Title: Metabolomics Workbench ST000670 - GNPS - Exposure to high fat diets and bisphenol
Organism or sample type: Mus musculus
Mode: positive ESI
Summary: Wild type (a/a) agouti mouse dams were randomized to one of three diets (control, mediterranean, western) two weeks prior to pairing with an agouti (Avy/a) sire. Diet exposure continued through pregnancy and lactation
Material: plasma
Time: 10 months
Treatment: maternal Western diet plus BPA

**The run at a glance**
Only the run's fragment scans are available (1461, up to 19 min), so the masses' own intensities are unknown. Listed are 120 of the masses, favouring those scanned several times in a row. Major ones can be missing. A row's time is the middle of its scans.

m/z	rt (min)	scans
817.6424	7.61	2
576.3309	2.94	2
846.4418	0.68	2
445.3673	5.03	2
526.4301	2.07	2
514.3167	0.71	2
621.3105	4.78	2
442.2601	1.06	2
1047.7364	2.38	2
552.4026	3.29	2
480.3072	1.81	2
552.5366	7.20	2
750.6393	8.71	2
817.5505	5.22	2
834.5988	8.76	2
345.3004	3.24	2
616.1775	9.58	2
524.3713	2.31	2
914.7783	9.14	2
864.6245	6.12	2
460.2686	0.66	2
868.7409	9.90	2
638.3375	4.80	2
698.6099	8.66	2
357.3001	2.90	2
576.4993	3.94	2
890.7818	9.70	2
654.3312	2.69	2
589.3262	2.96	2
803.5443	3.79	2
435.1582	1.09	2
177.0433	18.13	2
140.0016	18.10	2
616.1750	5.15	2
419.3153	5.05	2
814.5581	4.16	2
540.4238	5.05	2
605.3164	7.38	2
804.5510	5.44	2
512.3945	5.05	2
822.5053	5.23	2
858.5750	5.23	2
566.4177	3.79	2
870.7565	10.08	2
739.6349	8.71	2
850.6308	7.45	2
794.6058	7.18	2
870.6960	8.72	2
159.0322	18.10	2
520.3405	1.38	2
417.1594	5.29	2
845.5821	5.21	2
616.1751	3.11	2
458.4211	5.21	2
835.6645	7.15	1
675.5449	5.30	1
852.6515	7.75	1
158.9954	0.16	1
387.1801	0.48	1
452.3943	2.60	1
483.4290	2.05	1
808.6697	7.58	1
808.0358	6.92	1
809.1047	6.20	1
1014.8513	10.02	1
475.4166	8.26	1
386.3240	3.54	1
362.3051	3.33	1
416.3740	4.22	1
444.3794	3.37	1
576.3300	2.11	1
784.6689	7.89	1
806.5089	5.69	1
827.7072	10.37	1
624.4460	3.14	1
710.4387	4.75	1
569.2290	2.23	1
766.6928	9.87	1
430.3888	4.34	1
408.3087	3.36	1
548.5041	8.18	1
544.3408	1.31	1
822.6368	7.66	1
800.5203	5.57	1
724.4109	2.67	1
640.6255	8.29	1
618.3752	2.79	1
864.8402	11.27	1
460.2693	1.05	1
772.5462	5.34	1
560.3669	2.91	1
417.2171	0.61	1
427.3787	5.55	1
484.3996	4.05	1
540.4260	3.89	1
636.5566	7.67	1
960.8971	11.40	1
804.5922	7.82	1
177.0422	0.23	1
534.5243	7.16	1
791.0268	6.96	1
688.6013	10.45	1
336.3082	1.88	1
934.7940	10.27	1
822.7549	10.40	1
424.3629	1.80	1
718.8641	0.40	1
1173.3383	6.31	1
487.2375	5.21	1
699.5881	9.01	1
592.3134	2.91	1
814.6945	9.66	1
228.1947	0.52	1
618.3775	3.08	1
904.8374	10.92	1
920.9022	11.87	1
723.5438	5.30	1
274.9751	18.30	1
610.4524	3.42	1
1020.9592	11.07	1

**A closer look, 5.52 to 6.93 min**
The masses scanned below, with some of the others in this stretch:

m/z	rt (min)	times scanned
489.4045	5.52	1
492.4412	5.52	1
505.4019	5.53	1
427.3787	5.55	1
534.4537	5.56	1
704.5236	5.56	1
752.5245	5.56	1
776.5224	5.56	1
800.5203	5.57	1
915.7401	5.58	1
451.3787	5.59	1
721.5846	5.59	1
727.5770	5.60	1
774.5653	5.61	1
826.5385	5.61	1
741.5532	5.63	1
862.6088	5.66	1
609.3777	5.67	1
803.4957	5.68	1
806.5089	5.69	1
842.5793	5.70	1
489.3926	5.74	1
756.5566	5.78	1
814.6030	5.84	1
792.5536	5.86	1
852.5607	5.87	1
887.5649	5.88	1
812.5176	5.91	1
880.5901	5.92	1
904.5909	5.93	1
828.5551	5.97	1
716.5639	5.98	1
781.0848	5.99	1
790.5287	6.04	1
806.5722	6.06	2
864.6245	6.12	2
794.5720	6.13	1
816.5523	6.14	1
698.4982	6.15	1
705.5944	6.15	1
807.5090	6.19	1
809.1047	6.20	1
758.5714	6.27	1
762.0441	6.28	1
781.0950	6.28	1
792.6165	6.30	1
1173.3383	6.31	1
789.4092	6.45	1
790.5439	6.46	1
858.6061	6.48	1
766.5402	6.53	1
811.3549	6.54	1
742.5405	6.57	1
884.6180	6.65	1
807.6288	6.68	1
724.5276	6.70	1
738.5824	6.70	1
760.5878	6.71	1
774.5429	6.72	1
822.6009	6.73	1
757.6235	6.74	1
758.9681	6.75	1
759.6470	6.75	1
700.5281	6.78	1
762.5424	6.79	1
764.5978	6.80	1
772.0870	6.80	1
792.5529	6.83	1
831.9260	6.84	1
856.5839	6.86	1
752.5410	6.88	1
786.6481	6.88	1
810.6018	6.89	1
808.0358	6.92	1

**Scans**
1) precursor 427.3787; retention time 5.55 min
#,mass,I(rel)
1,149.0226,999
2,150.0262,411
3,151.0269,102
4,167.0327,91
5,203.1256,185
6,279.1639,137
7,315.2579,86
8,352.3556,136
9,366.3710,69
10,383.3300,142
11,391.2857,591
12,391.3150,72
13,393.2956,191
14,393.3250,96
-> C26H51O4+; most likely C26H50O4 as [M+H]+. No structure assigned. Some main peaks are unassigned, so the spectrum may be mixed.

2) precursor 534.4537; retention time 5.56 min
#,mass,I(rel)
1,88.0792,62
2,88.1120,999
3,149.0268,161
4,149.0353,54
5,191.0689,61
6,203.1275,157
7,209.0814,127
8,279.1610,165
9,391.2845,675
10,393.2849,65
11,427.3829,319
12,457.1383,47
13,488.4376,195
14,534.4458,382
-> Ion formula probably C33H60NO4+. A better scan would help confirm this. (p = 0.72).
Fragment ions: 88.1120 = C5H14N+; 203.1275 = C10H19O4+; 209.0814 = C11H13O4+; 279.1610 = C16H23O4+; 391.2845 = C24H39O4+; 427.3829 = C29H49NO+•; 534.4458 = precursor

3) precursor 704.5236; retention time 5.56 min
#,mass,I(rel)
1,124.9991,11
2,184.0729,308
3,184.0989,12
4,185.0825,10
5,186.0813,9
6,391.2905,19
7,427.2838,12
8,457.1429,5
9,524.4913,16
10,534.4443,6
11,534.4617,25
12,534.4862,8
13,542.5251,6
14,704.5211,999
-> PC 30:1, C38H74NO8P, [M+H]+; phosphatidylcholine by its class-specific fragments.
Fragment ions: 184.0729 = C5H15NO4P+; 427.2838 = C20H44O7P+; 534.4617 = C30H65NO4P+; 704.5211 = precursor

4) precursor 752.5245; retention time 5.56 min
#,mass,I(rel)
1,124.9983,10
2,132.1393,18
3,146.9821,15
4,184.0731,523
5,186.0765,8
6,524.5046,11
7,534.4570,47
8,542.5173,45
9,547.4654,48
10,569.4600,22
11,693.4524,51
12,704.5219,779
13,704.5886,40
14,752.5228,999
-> Ion formula probably C42H75NO8P+.

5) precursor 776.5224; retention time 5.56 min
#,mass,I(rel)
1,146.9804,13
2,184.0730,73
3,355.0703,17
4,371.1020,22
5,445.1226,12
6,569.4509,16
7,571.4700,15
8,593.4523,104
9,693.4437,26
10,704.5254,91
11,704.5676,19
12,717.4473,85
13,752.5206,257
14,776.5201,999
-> Ion formula probably C44H75NO8P+. A better scan would help confirm this.

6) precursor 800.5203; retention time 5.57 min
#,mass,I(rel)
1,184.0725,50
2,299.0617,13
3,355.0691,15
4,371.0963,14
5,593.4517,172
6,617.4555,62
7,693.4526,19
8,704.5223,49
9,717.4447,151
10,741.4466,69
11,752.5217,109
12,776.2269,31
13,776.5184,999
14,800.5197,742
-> Ion formula probably C44H76NNaO8P+. This ion alone may not settle the call.

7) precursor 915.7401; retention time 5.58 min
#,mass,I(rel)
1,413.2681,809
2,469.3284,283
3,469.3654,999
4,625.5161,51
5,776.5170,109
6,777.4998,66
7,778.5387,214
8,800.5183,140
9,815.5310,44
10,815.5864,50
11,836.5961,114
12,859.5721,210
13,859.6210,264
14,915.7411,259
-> The ion is C58H100NaO6+. A better scan would help confirm this. (p = 0.92).
Fragment ions: 469.3284 = C28H46NaO4+; 915.7411 = precursor

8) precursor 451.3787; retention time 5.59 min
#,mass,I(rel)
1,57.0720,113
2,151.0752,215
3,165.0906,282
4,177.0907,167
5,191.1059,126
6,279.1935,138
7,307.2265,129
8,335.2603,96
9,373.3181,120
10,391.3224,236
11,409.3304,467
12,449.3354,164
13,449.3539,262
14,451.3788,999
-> Mass differences fit C3H6 to 409.3304.

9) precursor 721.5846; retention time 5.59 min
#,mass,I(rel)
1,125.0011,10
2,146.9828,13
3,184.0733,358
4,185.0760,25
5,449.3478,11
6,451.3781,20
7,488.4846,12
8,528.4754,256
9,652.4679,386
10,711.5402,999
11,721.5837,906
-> Ion formula probably C39H82N2O7P+. A better scan would help confirm this.

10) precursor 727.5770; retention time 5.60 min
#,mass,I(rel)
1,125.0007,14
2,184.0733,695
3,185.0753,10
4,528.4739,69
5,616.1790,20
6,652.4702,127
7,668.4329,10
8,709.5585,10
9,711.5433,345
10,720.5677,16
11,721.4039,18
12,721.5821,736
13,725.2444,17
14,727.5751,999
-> Level 3: SM 36:3;O2 | C41H79N2O6P | [M+H]+. Sum composition; the individual chains are not resolved.
Fragment ions: 184.0733 = C5H15NO4P+; 711.5433 = C40H76N2O6P+; 727.5751 = precursor

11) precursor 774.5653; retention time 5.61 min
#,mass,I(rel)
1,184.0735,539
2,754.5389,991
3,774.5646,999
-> Ion formula probably C42H81NO9P+.

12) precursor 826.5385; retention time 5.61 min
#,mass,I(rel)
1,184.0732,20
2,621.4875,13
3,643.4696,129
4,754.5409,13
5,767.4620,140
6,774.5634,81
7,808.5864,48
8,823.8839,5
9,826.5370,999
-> C46H78NNaO8P+; most likely C46H78NO8P as [M+Na]+. No structure assigned. (p = 0.96). Class: Glycerophospholipids.
Fragment ions: 767.4620 = C43H69NaO8P+; 826.5370 = precursor

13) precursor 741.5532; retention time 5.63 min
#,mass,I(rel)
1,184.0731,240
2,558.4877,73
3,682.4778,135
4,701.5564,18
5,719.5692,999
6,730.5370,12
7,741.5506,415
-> Ion formula probably C39H79N2NaO7P+. Some main peaks are unassigned, so the spectrum may be mixed.

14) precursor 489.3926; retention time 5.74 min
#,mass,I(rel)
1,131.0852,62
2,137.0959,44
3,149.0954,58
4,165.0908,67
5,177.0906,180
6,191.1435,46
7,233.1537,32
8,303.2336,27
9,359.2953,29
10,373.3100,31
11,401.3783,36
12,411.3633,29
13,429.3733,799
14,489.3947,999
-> The ion is C31H53O4+. (p = 0.98).
Fragment ions: 131.0852 = C10H11+; 137.0959 = C9H13O+; 149.0954 = C10H13O+; 165.0908 = C10H13O2+; 177.0906 = C11H13O2+; 191.1435 = C13H19O+; 401.3783 = C28H49O+; 429.3733 = C29H49O2+; 489.3947 = precursor

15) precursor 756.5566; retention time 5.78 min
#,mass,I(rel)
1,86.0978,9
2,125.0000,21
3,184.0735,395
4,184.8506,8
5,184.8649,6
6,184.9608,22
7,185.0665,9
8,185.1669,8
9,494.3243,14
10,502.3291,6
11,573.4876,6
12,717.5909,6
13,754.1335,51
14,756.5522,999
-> Level 3: PC 34:3 | C42H78NO8P | [M+H]+.
Fragment ions: 125.0000 = C2H6O4P+; 184.0735 = C5H15NO4P+; 756.5522 = precursor

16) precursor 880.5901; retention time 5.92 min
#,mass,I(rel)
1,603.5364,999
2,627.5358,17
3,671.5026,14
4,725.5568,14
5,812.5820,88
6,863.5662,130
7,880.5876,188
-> Fragments are those of a phosphatidylinositol. Mass fits PI 36:2, C45H83O13P, as [M+NH4]+.
Fragment ions: 603.5364 = C39H71O4+; 863.5662 = C45H84O13P+; 880.5876 = precursor

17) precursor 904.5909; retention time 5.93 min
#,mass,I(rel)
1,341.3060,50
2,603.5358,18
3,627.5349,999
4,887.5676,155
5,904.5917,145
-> C47H87NO13P+; most likely C47H83O13P as [M+NH4]+. No structure assigned. (p = 0.99). Class: Glycerophospholipids.
Fragment ions: 341.3060 = C21H41O3+; 627.5349 = C41H71O4+; 887.5676 = C47H84O13P+; 904.5917 = precursor

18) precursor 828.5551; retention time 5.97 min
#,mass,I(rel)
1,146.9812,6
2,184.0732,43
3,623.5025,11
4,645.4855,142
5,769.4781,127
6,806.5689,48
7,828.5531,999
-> C46H80NNaO8P+; most likely C46H80NO8P as [M+Na]+. No structure assigned. (p = 0.91). Class: Glycerophospholipids.
Fragment ions: 769.4781 = C43H71NaO8P+; 828.5531 = precursor

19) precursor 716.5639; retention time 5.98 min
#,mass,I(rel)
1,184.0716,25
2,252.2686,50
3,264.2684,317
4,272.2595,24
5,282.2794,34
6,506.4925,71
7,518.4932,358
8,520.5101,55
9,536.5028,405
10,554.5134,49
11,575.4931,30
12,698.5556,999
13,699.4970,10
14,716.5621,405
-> C40H78NO9+; most likely C40H77NO9 as [M+H]+. No structure assigned. (p = 0.99). Class: Sphingolipids.
Fragment ions: 252.2686 = C17H34N+; 264.2684 = C18H34N+; 506.4925 = C33H64NO2+; 518.4932 = C34H64NO2+; 520.5101 = C34H66NO2+; 536.5028 = C34H66NO3+; 554.5134 = C34H68NO4+; 698.5556 = C40H76NO8+; 716.5621 = precursor

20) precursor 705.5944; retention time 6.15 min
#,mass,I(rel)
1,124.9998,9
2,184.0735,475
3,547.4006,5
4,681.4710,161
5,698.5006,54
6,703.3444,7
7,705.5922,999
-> [M+H]+ of SM 34:0;O2, C39H81N2O6P (rule-based lipid annotation). Sum composition; the individual chains are not resolved.
Fragment ions: 184.0735 = C5H15NO4P+; 705.5922 = precursor

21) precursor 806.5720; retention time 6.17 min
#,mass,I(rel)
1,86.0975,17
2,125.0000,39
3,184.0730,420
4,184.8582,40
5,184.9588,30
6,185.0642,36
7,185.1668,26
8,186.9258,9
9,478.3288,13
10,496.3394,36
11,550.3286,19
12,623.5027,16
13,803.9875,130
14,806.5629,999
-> Fragments are those of a phosphatidylcholine. Mass fits PC 38:6, C46H80NO8P, as [M+H]+. Only the total of carbons and double bonds is known.
Fragment ions: 125.0000 = C2H6O4P+; 184.0730 = C5H15NO4P+; 550.3286 = C30H49NO6P+; 806.5629 = precursor

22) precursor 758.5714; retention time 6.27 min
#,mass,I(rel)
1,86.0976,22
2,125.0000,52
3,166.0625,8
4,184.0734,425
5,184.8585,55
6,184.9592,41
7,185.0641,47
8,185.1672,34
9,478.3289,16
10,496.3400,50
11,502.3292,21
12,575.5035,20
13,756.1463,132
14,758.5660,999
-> Level 3: PC 34:2 | C42H80NO8P | [M+H]+.
Fragment ions: 125.0000 = C2H6O4P+; 184.0734 = C5H15NO4P+; 496.3400 = C24H51NO7P+; 502.3292 = C26H49NO6P+; 575.5035 = C37H67O4+; 758.5660 = precursor

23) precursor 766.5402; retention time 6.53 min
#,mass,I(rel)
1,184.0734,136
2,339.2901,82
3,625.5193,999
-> The ion is C43H77NO8P+. (p = 1.00). Class: Glycerophospholipids.
Fragment ions: 184.0734 = C5H15NO4P+; 339.2901 = C21H39O3+; 625.5193 = C41H69O4+

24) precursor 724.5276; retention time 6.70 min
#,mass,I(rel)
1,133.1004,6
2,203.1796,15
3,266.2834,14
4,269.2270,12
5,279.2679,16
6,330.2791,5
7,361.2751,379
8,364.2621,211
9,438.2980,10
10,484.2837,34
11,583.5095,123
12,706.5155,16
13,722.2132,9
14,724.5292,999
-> The ion is C41H75NO7P+. (p = 1.00). Class: Glycerophospholipids.
Fragment ions: 279.2679 = C19H35O+; 361.2751 = C23H37O3+; 484.2837 = C25H43NO6P+; 583.5095 = C39H67O3+; 706.5155 = C41H73NO6P+; 724.5292 = precursor

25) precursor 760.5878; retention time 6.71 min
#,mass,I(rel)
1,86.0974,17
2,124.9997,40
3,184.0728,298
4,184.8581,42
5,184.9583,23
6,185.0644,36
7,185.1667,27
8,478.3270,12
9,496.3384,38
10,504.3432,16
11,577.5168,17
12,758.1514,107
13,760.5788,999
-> Lipid: PC 34:1 (C42H82NO8P, [M+H]+).
Fragment ions: 86.0974 = C5H12N+; 124.9997 = C2H6O4P+; 184.0728 = C5H15NO4P+; 478.3270 = C24H49NO6P+; 496.3384 = C24H51NO7P+; 504.3432 = C26H51NO6P+; 577.5168 = C37H69O4+; 760.5788 = precursor

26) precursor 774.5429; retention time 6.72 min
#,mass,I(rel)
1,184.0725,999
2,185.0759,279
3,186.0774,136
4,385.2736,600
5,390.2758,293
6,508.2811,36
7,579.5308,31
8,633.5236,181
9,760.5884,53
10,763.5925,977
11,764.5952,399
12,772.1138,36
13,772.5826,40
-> The ion is C45H77NO7P+. (p = 0.93). Class: Glycerophospholipids.
Fragment ions: 184.0725 = C5H15NO4P+; 390.2758 = C20H41NO4P+; 633.5236 = C43H69O3+

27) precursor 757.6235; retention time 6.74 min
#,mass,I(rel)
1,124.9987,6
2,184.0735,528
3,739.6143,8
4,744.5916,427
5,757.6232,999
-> C43H86N2O6P+; most likely C43H85N2O6P as [M+H]+. No structure assigned. (p = 1.00). Class: Sphingolipids.
Fragment ions: 184.0735 = C5H15NO4P+; 757.6232 = precursor

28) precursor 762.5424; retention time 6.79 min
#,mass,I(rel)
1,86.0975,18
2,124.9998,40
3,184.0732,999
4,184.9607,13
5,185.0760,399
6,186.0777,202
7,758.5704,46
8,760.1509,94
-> Level 3: PC O-36:7 | C44H76NO7P | [M+H]+.
Fragment ions: 124.9998 = C2H6O4P+; 184.0732 = C5H15NO4P+

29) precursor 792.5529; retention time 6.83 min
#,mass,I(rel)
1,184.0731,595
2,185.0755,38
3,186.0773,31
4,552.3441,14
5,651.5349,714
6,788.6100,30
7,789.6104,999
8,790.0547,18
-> Ion formula probably C45H79NO8P+. (p = 0.81). Class: Glycerophospholipids.
Fragment ions: 184.0731 = C5H15NO4P+; 651.5349 = C43H71O4+

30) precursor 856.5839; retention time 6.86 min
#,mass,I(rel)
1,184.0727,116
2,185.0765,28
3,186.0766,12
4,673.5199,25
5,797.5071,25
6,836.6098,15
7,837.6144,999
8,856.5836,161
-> The ion is C48H84NNaO8P+. Some main peaks are unassigned, so the spectrum may be mixed.

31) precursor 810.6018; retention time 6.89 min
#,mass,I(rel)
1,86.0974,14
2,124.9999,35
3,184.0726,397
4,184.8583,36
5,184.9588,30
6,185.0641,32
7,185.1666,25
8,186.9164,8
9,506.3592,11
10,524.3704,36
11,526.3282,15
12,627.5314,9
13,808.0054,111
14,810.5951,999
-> [M+H]+ of PC 38:4, C46H84NO8P (rule-based lipid annotation).
Fragment ions: 124.9999 = C2H6O4P+; 184.0726 = C5H15NO4P+; 524.3704 = C26H55NO7P+; 810.5951 = precursor

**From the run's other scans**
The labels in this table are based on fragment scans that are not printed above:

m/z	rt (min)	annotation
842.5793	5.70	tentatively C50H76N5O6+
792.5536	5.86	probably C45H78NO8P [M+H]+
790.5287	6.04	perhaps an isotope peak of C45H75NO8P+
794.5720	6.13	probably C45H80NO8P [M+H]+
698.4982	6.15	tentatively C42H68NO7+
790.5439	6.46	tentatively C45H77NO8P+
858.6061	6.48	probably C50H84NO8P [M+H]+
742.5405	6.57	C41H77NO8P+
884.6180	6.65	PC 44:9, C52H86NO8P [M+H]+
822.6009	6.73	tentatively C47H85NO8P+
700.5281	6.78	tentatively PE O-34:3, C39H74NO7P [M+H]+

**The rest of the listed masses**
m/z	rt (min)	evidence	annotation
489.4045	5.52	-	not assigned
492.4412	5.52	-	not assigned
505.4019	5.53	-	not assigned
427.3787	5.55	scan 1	probably C26H50O4 [M+H]+ (the spectrum may be mixed)
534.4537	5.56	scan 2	tentatively C33H60NO4+
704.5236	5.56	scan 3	PC 30:1, C38H74NO8P [M+H]+
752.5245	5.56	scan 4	tentatively C42H75NO8P+
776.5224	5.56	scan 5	tentatively C44H75NO8P+
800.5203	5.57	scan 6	tentatively C44H76NNaO8P+
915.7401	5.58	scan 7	probably C58H100NaO6+
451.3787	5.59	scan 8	not assigned
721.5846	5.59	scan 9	tentatively C39H82N2O7P+
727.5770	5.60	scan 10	SM 36:3;O2, C41H79N2O6P [M+H]+
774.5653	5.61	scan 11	tentatively C42H81NO9P+
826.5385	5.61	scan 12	probably C46H78NO8P [M+Na]+
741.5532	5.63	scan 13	tentatively C39H79N2NaO7P+ (the spectrum may be mixed)
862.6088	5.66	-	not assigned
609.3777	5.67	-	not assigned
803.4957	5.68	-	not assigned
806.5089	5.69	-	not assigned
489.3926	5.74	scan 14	C31H53O4+
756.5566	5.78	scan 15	PC 34:3, C42H78NO8P [M+H]+
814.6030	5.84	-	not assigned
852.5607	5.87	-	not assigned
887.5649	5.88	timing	probably [M+H]+ of the molecule that gives 904.5909 (C47H83O13P)
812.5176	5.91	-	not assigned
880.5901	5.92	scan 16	PI 36:2, C45H83O13P [M+NH4]+
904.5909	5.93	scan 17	probably C47H83O13P [M+NH4]+
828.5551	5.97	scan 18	probably C46H80NO8P [M+Na]+
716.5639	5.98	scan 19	probably C40H77NO9 [M+H]+
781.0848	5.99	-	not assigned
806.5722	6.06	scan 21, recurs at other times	PC 38:6, C46H80NO8P [M+H]+ (perhaps background, or a peak's tail)
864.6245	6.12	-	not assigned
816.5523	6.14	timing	probably [M+Na]+ of the molecule that gives 794.5720 (C45H80NO8P)
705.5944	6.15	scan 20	SM 34:0;O2, C39H81N2O6P [M+H]+
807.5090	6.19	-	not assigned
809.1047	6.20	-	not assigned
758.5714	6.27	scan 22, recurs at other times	PC 34:2, C42H80NO8P [M+H]+ (perhaps background, or a peak's tail)
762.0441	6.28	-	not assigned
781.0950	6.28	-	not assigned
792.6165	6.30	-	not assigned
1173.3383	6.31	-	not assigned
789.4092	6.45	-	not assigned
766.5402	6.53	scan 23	C43H77NO8P+
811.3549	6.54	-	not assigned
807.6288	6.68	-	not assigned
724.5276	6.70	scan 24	C41H75NO7P+
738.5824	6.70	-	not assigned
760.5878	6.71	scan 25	PC 34:1, C42H82NO8P [M+H]+
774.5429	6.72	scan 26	C45H77NO7P+
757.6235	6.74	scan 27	probably C43H85N2O6P [M+H]+
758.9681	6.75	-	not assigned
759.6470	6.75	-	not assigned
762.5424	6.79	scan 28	PC O-36:7, C44H76NO7P [M+H]+
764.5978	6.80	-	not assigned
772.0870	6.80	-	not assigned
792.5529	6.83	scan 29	tentatively C45H79NO8P+
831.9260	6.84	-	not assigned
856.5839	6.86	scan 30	probably C48H84NNaO8P+ (the spectrum may be mixed)
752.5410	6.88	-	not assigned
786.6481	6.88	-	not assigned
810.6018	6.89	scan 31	PC 38:4, C46H84NO8P [M+H]+
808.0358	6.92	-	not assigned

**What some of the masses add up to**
- At 5.93 min, 2 masses probably come from one molecule, C47H83O13P: 904.5909 [M+NH4]+ and 887.5649 [M+H]+.
- At 6.13 min, 2 masses probably come from one molecule, C45H80NO8P: 794.5720 [M+H]+ and 816.5523 [M+Na]+.